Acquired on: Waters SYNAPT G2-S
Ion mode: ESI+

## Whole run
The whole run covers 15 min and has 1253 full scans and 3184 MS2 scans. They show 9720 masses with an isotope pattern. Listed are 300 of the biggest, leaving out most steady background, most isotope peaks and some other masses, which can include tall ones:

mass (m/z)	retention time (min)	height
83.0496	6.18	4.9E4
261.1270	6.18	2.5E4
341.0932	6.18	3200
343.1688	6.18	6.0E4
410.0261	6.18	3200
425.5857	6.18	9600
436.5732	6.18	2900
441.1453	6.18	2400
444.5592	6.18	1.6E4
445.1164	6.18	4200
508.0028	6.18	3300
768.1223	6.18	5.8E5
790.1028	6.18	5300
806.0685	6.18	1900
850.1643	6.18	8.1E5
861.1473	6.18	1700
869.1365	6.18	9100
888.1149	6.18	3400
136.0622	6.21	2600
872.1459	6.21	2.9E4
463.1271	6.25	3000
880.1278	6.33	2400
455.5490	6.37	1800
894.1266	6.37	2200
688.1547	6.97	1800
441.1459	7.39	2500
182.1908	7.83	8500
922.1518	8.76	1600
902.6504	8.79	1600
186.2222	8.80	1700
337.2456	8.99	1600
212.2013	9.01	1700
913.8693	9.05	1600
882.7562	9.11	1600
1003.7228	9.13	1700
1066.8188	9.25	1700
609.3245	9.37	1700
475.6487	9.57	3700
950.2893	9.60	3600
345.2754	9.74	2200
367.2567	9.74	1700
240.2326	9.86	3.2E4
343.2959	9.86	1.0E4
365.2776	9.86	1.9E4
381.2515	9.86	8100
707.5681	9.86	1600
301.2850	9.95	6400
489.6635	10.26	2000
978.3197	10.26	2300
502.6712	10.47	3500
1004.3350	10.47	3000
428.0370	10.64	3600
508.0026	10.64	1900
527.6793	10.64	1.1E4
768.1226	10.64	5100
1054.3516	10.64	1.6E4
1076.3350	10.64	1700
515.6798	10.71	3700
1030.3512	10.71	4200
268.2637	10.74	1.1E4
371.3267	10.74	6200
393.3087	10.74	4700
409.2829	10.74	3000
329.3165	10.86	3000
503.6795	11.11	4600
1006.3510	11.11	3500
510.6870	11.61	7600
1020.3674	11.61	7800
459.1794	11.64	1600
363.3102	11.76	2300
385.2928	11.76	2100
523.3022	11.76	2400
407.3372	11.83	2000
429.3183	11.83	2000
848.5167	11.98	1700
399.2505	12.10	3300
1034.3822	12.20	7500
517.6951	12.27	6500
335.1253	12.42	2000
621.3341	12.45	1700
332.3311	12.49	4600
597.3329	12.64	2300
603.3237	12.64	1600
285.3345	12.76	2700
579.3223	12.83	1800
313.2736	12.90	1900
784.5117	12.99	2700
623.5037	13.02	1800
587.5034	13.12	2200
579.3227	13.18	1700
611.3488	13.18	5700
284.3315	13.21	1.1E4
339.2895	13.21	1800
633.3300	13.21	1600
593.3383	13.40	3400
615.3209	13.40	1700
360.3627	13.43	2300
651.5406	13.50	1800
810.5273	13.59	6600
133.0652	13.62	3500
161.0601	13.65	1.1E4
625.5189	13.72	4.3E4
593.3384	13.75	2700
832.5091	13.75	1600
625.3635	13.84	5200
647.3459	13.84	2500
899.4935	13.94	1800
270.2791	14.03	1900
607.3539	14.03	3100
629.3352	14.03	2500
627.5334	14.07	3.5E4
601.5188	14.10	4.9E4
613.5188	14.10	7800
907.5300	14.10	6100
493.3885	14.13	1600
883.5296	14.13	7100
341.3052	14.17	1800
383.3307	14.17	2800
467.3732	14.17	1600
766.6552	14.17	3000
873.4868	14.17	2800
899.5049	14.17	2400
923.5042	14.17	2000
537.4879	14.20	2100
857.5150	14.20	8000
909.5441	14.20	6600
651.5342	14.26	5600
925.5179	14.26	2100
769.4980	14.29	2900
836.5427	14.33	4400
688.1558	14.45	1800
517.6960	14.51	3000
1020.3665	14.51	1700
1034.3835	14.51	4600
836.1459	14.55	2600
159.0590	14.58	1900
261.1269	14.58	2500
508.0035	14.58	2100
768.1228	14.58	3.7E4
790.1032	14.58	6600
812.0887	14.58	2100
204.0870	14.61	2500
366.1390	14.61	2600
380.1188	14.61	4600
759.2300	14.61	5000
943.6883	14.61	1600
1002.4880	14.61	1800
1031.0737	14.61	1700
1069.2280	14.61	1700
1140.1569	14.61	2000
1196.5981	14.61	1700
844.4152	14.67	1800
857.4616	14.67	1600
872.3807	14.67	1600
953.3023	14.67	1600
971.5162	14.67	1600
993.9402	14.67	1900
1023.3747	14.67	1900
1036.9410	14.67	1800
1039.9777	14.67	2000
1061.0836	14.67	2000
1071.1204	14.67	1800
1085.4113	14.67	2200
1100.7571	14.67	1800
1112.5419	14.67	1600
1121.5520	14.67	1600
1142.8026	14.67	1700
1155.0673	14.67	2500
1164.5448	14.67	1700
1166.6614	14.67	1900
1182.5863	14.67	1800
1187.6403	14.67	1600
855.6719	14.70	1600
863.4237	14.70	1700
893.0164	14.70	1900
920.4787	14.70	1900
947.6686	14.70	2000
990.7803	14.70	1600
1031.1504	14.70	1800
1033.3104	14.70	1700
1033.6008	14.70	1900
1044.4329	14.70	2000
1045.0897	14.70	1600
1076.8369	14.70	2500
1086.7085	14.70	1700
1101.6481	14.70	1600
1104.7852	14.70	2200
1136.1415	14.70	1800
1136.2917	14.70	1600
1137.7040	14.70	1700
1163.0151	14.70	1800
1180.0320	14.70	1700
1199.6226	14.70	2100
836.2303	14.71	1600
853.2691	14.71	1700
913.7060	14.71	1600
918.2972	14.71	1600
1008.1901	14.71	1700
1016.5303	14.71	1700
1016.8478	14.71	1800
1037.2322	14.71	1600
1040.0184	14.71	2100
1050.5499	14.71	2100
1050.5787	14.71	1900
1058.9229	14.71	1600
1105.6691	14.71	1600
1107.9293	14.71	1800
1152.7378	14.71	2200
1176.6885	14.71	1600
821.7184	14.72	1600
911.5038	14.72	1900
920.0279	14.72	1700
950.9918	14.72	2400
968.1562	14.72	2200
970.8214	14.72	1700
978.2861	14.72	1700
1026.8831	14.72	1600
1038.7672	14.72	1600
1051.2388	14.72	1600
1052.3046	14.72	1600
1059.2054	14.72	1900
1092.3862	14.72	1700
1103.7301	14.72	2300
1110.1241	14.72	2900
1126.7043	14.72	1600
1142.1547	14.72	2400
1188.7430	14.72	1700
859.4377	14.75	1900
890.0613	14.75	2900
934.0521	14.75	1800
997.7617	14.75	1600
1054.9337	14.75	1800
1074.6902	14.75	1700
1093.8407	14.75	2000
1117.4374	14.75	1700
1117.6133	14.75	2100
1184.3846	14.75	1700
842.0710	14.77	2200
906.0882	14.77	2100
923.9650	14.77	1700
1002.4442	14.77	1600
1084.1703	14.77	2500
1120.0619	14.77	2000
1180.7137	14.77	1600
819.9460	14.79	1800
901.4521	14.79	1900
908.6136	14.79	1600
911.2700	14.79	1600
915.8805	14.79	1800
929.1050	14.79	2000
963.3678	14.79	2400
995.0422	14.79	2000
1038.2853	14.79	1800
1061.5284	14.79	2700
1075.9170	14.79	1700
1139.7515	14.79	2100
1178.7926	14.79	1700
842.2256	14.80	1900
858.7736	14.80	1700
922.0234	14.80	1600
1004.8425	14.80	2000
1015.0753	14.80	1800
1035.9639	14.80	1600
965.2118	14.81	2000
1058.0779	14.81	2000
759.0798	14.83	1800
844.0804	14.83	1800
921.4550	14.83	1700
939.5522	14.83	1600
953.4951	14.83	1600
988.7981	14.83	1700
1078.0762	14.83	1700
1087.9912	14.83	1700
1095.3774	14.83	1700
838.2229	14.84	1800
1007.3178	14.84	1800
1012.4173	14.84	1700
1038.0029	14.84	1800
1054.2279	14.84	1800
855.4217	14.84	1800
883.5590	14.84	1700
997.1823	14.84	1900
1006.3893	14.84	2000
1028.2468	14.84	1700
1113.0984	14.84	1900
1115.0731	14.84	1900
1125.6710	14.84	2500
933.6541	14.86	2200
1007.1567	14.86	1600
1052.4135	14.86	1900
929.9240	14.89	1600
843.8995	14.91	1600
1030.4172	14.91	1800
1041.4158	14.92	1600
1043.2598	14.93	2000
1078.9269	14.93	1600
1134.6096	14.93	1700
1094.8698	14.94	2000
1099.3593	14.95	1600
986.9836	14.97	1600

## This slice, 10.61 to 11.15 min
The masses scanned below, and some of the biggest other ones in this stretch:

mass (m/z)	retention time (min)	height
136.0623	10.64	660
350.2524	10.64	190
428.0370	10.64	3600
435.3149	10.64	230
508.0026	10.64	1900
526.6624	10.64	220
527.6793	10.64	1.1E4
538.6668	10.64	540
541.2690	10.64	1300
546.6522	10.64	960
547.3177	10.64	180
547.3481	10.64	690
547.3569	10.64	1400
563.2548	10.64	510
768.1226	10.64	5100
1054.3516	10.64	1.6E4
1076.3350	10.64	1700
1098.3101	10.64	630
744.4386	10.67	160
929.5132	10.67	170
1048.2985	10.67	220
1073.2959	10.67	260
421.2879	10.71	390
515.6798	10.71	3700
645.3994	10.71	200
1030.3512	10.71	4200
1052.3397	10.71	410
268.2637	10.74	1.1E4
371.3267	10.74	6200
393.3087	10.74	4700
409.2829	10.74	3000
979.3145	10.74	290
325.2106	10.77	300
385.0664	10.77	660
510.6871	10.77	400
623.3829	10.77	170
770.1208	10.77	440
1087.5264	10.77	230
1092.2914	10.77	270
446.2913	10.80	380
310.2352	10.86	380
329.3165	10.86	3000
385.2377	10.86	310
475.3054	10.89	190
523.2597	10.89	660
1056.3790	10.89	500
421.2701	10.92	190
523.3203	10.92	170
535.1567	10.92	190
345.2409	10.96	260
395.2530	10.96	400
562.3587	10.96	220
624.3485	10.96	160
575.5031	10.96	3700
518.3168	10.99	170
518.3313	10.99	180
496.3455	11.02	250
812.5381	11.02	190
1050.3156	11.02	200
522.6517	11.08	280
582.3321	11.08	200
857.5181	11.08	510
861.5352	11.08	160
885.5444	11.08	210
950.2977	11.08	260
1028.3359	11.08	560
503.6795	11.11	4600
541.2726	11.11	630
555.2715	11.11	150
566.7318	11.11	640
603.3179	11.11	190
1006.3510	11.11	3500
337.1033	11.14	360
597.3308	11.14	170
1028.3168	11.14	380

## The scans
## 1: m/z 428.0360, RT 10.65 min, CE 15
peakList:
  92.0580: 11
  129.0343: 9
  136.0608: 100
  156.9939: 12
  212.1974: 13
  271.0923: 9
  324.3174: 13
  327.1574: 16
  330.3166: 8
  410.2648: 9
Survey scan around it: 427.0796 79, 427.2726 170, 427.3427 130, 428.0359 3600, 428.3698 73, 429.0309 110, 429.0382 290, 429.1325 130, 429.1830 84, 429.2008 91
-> Best ion formula, uncertain: C10H16N5O10P2+. Class: Purine nucleotides.
Chance of each structure for C10H15N5O10P2 [M+H]+: Adenosine 5'-diphosphate, Nc1ncnc2c1ncn2C1OC(COP(=O)(O)OP(=O)(O)O)C(O)C1O: 22%; something else: 78%

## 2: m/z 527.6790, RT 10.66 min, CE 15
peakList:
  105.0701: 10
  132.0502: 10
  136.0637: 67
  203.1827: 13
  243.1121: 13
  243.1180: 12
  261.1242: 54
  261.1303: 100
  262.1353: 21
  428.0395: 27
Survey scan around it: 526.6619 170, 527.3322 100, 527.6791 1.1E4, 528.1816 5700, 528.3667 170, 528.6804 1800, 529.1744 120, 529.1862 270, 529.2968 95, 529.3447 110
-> Reads as multiply charged ion. This ion alone may not settle the call.

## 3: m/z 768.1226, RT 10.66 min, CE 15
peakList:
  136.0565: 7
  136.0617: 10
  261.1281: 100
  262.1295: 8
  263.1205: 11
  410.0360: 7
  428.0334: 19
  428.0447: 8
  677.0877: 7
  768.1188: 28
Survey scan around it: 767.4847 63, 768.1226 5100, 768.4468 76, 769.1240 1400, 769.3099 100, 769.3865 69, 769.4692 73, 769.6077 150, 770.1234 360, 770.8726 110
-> Coenzyme a, CC(C)(COP(=O)(O)OP(=O)(O)OCC1OC(n2cnc3c(N)ncnc32)C(O)C1OP(=O)(O)O)C(O)C(=O)NCCC(=O)NCCS or a close isomer (C21H36N7O16P3S, [M+H]+).
Chance of each structure for C21H36N7O16P3S [M+H]+: Coenzyme a, CC(C)(COP(=O)(O)OP(=O)(O)OCC1OC(n2cnc3c(N)ncnc32)C(O)C1OP(=O)(O)O)C(O)C(=O)NCCC(=O)NCCS: 48%; something else: 52%

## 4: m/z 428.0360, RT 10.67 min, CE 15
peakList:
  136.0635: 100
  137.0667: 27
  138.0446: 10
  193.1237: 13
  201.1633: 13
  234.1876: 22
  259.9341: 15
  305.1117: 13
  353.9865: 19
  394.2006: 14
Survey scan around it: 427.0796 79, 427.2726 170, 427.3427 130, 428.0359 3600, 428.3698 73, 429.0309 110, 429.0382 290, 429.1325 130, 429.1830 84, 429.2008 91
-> The ion is C10H16N5O10P2+.
Peak formulas, by exact mass: 259.9341 C3H4NO9P2+; 353.9865 C8H10N3O9P2+ (C2H6N2O lost)
Chance of each structure for C10H15N5O10P2 [M+H]+: Adenosine 5'-diphosphate, Nc1ncnc2c1ncn2C1OC(COP(=O)(O)OP(=O)(O)O)C(O)C1O: 9%; Nc1ncnc2c1ncn2C1(P(=O)(O)O)OC(COP(=O)(O)O)C(O)C1O: 4%; adenosine-2'-5'-diphosphate, Nc1ncnc2c1ncn2C1OC(COP(=O)(O)O)C(O)C1OP(=O)(O)O: 3%; something else: 84%

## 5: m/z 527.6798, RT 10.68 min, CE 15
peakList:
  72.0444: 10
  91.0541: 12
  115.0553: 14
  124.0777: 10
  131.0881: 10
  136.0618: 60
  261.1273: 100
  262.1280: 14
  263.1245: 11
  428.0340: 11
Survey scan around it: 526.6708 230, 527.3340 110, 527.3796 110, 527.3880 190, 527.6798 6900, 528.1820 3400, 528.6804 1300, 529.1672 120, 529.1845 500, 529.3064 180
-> Reads as multiply charged ion. This ion alone may not settle the call.

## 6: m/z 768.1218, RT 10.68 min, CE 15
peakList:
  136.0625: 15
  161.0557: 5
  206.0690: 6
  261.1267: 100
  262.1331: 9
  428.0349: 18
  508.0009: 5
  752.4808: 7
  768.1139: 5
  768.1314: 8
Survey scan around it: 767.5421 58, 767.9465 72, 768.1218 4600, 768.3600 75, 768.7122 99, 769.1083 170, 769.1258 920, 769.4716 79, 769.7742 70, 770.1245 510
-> Coenzyme a, CC(C)(COP(=O)(O)OP(=O)(O)OCC1OC(n2cnc3c(N)ncnc32)C(O)C1OP(=O)(O)O)C(O)C(=O)NCCC(=O)NCCS or a close isomer (C21H36N7O16P3S, [M+H]+).
Chance of each structure for C21H36N7O16P3S [M+H]+: Coenzyme a, CC(C)(COP(=O)(O)OP(=O)(O)OCC1OC(n2cnc3c(N)ncnc32)C(O)C1OP(=O)(O)O)C(O)C(=O)NCCC(=O)NCCS: 48%; something else: 52%

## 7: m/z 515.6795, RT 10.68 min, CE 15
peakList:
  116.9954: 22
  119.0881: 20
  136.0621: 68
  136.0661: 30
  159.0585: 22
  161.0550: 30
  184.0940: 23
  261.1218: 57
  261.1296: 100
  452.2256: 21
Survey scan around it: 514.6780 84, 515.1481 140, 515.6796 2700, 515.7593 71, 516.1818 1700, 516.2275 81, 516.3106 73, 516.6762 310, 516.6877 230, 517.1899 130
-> Reads as multiply charged ion. This ion alone may not settle the call.

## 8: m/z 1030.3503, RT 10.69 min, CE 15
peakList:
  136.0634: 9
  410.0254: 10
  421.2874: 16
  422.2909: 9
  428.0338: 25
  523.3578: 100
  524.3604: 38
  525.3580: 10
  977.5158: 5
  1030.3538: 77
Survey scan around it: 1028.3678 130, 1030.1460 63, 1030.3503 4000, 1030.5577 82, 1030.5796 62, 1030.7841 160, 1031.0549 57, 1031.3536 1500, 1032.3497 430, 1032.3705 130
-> The ion is C39H67N7O17P3S+. Much of the strong signal is not assigned to this ion.

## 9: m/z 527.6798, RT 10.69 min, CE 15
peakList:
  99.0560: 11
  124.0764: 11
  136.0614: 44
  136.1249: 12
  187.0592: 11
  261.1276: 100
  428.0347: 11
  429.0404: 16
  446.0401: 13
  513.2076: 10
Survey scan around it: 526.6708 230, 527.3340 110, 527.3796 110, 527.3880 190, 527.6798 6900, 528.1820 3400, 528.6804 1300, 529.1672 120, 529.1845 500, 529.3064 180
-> Reads as multiply charged ion. This ion alone may not settle the call.

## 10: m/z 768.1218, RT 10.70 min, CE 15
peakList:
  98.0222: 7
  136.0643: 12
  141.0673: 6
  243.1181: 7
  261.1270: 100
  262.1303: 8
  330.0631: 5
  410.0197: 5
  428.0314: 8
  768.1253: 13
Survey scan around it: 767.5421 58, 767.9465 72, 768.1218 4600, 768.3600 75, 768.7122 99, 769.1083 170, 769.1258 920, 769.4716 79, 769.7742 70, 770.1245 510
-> Ion C21H37N7O16P3S+, likely [M+H]+ of C21H36N7O16P3S; structure open.
Peak formulas, by exact mass: 98.0222 C4H4NO2+; 141.0673 C4H14O3P+; 768.1253 C21H37N7O16P3S+ precursor

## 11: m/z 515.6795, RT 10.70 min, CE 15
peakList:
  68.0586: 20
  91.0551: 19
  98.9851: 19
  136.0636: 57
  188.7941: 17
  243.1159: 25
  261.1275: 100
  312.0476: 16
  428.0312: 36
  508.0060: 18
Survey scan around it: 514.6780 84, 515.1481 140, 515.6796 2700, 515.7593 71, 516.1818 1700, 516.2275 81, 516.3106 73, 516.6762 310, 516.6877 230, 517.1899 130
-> Reads as multiply charged ion. This ion alone may not settle the call.

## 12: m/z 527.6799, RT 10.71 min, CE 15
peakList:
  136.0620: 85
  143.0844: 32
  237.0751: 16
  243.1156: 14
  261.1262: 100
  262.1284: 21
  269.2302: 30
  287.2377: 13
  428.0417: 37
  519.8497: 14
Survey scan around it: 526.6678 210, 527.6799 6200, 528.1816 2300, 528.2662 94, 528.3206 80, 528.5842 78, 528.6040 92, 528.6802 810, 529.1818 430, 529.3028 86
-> Reads as multiply charged ion. This ion alone may not settle the call.

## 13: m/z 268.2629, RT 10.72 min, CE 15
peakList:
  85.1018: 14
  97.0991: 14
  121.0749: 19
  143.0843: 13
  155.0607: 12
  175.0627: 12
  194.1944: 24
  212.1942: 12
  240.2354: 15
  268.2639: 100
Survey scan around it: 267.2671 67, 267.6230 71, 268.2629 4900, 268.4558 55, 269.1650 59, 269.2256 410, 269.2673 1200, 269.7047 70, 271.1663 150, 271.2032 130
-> Best ion formula, uncertain: C17H34NO+. This scan alone may not settle the call.

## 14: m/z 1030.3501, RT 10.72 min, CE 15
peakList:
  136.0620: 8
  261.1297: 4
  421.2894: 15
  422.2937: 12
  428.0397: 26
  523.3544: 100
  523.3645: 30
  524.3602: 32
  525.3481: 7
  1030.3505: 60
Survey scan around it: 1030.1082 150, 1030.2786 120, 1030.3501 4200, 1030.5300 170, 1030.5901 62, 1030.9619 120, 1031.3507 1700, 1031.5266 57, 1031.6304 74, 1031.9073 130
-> The ion is C39H67N7O17P3S+. Much of the strong signal is not assigned to this ion.

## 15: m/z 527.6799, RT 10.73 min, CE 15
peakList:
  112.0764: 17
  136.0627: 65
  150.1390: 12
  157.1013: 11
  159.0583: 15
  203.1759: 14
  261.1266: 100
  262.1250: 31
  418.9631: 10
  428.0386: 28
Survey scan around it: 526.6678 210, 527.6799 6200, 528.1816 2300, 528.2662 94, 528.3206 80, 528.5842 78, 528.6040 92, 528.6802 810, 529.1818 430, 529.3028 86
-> Reads as multiply charged ion. This ion alone may not settle the call.

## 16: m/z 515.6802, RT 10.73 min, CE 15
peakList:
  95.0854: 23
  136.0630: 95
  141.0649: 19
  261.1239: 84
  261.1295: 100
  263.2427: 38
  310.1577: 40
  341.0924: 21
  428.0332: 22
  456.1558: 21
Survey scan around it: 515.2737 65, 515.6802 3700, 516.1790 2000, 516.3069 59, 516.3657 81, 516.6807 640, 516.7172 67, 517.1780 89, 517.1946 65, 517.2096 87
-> Reads as multiply charged ion. This ion alone may not settle the call.

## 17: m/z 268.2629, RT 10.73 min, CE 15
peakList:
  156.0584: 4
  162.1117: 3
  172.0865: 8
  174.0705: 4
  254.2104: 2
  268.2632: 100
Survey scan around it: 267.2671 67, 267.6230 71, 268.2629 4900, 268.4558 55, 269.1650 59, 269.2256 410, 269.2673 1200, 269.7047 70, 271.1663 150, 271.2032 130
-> Best ion formula, uncertain: C17H34NO+. This scan alone may not settle the call.

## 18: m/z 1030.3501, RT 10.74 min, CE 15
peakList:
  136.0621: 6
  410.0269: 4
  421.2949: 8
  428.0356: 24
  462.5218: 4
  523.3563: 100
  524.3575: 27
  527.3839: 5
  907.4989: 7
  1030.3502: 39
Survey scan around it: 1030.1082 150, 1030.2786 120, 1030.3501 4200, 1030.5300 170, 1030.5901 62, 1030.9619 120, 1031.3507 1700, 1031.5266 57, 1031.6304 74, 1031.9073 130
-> The ion is C39H67N7O17P3S+. Much of the strong signal is not assigned to this ion.

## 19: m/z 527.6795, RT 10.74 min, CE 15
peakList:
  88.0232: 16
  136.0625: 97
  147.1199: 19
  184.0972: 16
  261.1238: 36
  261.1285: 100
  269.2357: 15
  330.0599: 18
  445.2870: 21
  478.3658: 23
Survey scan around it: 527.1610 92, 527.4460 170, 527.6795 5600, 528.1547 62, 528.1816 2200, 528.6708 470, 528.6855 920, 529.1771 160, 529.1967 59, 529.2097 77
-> Reads as multiply charged ion. This ion alone may not settle the call.

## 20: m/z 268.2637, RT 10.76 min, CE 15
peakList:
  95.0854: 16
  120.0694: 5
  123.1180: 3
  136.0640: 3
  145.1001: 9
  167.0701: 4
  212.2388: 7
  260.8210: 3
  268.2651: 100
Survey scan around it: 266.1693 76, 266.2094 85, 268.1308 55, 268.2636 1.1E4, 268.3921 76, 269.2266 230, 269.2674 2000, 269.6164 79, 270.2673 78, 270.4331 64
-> Best ion formula, uncertain: C17H34NO+. This scan alone may not settle the call.
Peak formulas, by exact mass: 95.0854 C7H11+; 123.1180 C9H15+; 212.2388 C14H30N+ (C3H4O lost); 268.2651 C17H34NO+ precursor

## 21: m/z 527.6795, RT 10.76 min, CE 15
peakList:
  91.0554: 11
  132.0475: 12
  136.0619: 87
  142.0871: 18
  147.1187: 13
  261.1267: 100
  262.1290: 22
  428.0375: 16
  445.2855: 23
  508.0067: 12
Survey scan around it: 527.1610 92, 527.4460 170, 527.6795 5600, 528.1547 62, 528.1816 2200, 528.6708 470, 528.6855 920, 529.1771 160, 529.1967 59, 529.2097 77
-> Reads as multiply charged ion. This ion alone may not settle the call.

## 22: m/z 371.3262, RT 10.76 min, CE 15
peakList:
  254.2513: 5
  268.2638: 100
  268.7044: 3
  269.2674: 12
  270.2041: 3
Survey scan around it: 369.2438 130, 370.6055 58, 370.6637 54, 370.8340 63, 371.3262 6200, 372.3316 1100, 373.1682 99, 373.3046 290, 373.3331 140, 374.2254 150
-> Best ion formula, uncertain: C21H43N2O3+.
Peak formulas, by exact mass: 268.2638 C17H34NO+

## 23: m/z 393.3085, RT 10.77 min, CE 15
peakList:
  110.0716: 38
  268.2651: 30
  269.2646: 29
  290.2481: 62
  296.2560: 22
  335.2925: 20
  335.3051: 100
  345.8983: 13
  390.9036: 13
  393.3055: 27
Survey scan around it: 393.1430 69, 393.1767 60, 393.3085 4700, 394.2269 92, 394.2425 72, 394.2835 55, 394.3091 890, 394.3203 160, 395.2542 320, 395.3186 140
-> Elutes with scan 22, and the two masses fit one molecule, C21H42N2O3, as [M+H]+ there and [M+Na]+ here. Likely Myristamidopropyl betaine, CCCCCCCCCCCCCC(=O)NCCC[N+](C)(C)CC(=O)[O-] or a close isomer (C21H42N2O3, [M+Na]+). This ion alone may not settle the call.
Peak formulas, by exact mass: 268.2651 C17H34NO+; 290.2481 C19H32NO+; 335.2925 C20H40NaO2+ (CH2N2O lost); 393.3055 C21H42N2NaO3+ precursor

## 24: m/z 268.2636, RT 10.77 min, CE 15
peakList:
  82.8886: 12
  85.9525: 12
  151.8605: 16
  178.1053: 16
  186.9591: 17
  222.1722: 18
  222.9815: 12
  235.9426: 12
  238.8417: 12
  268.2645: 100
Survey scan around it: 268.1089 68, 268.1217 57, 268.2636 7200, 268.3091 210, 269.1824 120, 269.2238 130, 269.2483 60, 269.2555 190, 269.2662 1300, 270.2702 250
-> Appears at about the same time as scan 22, whose fragments include this mass, so it may be a piece broken off in the ion source. From this scan alone: Best ion formula, uncertain: C17H34NO+. This scan alone may not settle the call. Much of the strong signal is not assigned to this ion.

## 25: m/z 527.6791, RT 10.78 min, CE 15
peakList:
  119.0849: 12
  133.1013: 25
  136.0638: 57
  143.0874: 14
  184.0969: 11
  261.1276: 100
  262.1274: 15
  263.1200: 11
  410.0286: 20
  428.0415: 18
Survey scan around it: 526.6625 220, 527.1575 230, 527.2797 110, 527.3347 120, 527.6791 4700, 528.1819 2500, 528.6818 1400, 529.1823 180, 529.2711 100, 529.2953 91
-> Reads as multiply charged ion. This ion alone may not settle the call.

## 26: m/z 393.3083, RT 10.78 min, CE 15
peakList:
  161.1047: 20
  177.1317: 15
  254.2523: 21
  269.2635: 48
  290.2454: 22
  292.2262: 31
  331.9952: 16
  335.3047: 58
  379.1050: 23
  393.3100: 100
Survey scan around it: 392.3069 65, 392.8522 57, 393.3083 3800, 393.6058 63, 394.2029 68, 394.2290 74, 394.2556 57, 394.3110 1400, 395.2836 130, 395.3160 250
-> Elutes with scan 22, and the two masses fit one molecule, C21H42N2O3, as [M+H]+ there and [M+Na]+ here. Likely Myristamidopropyl betaine, CCCCCCCCCCCCCC(=O)NCCC[N+](C)(C)CC(=O)[O-] or a close isomer (C21H42N2O3, [M+Na]+). This ion alone may not settle the call.
Peak formulas, by exact mass: 161.1047 C8H14N2Na+; 393.3100 C21H42N2NaO3+ precursor

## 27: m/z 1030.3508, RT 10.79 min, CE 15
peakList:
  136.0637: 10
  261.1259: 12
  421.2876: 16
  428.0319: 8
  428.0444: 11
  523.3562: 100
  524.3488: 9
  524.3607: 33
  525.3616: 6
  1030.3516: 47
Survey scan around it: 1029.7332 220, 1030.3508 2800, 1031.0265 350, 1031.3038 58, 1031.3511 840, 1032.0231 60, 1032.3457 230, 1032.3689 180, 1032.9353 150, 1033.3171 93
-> The ion is C39H67N7O17P3S+. Much of the strong signal is not assigned to this ion.

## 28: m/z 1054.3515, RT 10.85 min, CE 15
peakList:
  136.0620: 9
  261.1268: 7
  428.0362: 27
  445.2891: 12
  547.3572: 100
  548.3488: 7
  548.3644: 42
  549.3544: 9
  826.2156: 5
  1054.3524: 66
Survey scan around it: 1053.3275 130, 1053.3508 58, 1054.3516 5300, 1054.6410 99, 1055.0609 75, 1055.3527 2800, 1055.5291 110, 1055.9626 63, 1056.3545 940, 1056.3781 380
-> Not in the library, but it fragments like myristoylCoA (CCCCCCCCCCCCCC(=O)SCCNC(=O)CCNC(=O)C(O)C(C)(C)COP(=O)(O)OP(=O)(O)OCC1OC(n2cnc3c(N)ncnc32)C(O)C1OP(=O)(O)O) offset by +76.0313 = +C6H4. Formula C41H66N7O17P3S, [M+H]+. Treat the relationship as a lead only.

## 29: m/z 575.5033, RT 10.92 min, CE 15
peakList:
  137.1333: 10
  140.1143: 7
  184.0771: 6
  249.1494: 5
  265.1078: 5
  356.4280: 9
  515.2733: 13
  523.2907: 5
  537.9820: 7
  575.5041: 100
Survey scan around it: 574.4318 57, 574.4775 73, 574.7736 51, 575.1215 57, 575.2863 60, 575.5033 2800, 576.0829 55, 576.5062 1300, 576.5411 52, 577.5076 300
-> Unassigned.

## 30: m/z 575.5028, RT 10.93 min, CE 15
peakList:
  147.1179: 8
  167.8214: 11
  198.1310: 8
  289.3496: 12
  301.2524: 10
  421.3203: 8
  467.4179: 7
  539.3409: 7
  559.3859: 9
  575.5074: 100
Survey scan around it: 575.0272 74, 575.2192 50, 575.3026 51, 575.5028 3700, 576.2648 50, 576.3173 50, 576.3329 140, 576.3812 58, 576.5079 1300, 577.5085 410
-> Not annotated.

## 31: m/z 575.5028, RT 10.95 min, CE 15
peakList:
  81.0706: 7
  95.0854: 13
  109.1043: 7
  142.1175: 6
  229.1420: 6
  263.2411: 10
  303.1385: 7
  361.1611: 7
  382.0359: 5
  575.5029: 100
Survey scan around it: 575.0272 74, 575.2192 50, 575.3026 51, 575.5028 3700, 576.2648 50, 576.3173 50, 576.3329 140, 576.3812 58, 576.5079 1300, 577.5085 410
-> Best ion formula, uncertain: C37H67O4+. This spectrum alone may not be enough to confirm it.

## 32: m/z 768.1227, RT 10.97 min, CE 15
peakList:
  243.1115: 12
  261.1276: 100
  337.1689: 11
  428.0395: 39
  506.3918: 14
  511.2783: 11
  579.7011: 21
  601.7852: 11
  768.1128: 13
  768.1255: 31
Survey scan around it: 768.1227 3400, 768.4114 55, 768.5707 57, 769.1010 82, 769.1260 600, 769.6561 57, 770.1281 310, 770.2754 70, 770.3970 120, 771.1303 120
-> Likely Coenzyme a, CC(C)(COP(=O)(O)OP(=O)(O)OCC1OC(n2cnc3c(N)ncnc32)C(O)C1OP(=O)(O)O)C(O)C(=O)NCCC(=O)NCCS (C21H36N7O16P3S, [M+H]+).
Chance of each structure for C21H36N7O16P3S [M+H]+: Coenzyme a, CC(C)(COP(=O)(O)OP(=O)(O)OCC1OC(n2cnc3c(N)ncnc32)C(O)C1OP(=O)(O)O)C(O)C(=O)NCCC(=O)NCCS: 78%; CC(C)(COP(=O)(O)OP(=O)(O)OCC1OC(n2cnc3c(N)ncnc32)C(OP(=O)(O)O)C1O)C(O)C(=O)NCCC(=O)NCCS: 9%; CC(C)(CC(O)C(=O)NCCC(=O)NCCS)OP(=O)(O)OP(=O)(O)OCC1OC(n2cnc3c(N)ncnc32)C(O)C1OP(=O)(O)O: 5%; something else: 8%

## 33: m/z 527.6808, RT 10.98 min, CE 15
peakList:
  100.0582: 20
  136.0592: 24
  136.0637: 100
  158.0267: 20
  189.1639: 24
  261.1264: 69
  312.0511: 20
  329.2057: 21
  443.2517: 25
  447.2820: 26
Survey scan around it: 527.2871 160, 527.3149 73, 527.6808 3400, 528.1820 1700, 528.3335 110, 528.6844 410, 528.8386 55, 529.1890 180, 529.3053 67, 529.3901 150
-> Unassigned.

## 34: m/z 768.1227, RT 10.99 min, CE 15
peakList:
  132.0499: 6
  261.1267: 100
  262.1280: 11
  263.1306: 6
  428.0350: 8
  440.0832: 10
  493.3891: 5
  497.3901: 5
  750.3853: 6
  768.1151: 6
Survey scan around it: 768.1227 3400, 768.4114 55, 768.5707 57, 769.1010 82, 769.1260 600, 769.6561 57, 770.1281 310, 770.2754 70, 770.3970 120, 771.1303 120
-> Coenzyme a, CC(C)(COP(=O)(O)OP(=O)(O)OCC1OC(n2cnc3c(N)ncnc32)C(O)C1OP(=O)(O)O)C(O)C(=O)NCCC(=O)NCCS or a close isomer (C21H36N7O16P3S, [M+H]+). Class: Purine nucleotides.
Chance of each structure for C21H36N7O16P3S [M+H]+: Coenzyme a, CC(C)(COP(=O)(O)OP(=O)(O)OCC1OC(n2cnc3c(N)ncnc32)C(O)C1OP(=O)(O)O)C(O)C(=O)NCCC(=O)NCCS: 48%; something else: 52%

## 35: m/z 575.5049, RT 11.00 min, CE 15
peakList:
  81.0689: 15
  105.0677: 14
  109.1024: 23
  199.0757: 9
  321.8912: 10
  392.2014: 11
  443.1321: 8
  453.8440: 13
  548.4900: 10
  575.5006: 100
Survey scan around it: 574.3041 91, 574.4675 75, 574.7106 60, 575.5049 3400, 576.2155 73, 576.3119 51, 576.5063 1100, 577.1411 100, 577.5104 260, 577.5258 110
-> Precursor loses HCN to 548.4900.

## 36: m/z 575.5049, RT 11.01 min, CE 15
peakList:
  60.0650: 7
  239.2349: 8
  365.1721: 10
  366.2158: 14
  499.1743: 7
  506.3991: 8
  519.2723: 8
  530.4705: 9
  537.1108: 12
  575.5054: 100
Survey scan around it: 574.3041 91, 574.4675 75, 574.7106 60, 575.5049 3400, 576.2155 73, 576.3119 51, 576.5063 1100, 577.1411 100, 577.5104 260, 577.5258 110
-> Not annotated.

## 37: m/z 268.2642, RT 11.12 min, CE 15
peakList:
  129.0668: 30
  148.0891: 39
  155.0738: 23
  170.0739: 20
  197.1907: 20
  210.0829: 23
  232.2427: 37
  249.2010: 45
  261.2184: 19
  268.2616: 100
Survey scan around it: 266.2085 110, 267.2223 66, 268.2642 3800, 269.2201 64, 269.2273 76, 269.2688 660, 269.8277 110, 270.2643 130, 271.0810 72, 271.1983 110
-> This mass peaks at the same time as that of scan 22, whose fragments include this mass, so it may be a piece broken off in the ion source. Without that clue: Precursor loses 2 H2O to 232.2427.

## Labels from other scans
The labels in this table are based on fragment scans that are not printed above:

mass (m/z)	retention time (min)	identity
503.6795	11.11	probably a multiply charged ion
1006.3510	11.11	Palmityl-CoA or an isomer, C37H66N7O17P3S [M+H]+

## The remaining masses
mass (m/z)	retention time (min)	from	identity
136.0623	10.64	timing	probably an in-source fragment of the molecule that gives 428.0370 (tentatively C10H16N5O10P2+)
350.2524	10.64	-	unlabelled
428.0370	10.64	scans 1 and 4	tentatively C10H16N5O10P2+
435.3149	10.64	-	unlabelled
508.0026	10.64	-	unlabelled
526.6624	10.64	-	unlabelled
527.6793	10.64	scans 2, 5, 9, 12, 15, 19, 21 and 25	probably a multiply charged ion
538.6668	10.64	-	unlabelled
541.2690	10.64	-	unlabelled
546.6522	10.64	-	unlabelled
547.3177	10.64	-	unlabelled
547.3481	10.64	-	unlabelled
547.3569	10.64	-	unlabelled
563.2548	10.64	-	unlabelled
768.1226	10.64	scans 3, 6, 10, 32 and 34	Coenzyme a or an isomer, C21H36N7O16P3S [M+H]+
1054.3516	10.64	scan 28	probably C41H66N7O17P3S [M+H]+
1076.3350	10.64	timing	probably [M+Na]+ of the molecule that gives 1054.3516 (C41H66N7O17P3S)
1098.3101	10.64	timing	probably [M+2Na-H]+ of the molecule that gives 1054.3516 (C41H66N7O17P3S)
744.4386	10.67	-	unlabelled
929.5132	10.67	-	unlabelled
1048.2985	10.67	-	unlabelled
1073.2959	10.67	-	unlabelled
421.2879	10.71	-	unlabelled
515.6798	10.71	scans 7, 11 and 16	probably a multiply charged ion
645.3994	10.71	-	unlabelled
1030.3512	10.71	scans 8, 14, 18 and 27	probably C39H67N7O17P3S+ (the spectrum may be mixed)
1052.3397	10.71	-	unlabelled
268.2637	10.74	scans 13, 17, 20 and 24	tentatively C17H34NO+
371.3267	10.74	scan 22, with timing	probably [M+H]+ of the molecule that gives 393.3087 (likely Myristamidopropyl betaine or an isomer), usually a lab contaminant
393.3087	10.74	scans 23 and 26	likely Myristamidopropyl betaine or an isomer, C21H42N2O3 [M+Na]+, usually a lab contaminant
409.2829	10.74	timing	probably [M+K]+ of the molecule that gives 393.3087 (likely Myristamidopropyl betaine or an isomer), usually a lab contaminant
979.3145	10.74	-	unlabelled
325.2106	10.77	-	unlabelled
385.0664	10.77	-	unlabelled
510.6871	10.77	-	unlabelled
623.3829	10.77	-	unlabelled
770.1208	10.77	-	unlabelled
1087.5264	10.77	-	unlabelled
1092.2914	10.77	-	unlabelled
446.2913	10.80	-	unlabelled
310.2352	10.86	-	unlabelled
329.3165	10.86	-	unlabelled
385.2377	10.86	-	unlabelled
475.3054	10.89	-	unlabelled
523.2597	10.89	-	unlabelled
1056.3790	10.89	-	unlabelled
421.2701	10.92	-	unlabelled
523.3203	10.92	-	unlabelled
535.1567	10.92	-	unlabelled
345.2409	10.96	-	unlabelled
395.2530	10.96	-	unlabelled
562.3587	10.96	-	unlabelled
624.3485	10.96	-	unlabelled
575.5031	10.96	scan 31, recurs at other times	tentatively C37H67O4+ (perhaps background, or a peak's tail)
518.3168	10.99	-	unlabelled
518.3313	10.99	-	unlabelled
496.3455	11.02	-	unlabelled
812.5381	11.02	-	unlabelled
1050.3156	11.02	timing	probably [M+2Na-H]+ of the molecule that gives 1006.3510 (Palmityl-CoA or an isomer)
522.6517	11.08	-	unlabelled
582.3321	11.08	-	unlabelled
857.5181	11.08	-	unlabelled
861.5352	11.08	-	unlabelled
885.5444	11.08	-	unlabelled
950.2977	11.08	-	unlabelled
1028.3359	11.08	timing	probably [M+Na]+ of the molecule that gives 1006.3510 (Palmityl-CoA or an isomer)
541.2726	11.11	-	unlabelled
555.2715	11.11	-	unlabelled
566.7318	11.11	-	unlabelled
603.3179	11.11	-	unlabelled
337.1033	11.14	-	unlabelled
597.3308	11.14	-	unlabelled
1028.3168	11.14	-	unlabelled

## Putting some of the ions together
- At 10.64 min, 3 masses probably come from one molecule, C41H66N7O17P3S: 1054.3516 [M+H]+, 1076.3350 [M+Na]+ and 1098.3101 [M+2Na-H]+.
- At 10.74 min, 3 masses probably come from one molecule, likely Myristamidopropyl betaine or an isomer (C21H42N2O3), usually a lab contaminant: 393.3087 [M+Na]+, 371.3267 [M+H]+ and 409.2829 [M+K]+.
- At 11.11 min, 3 masses probably come from one molecule, Palmityl-CoA or an isomer (C37H66N7O17P3S): 1006.3510 [M+H]+, 1028.3359 [M+Na]+ and 1050.3156 [M+2Na-H]+.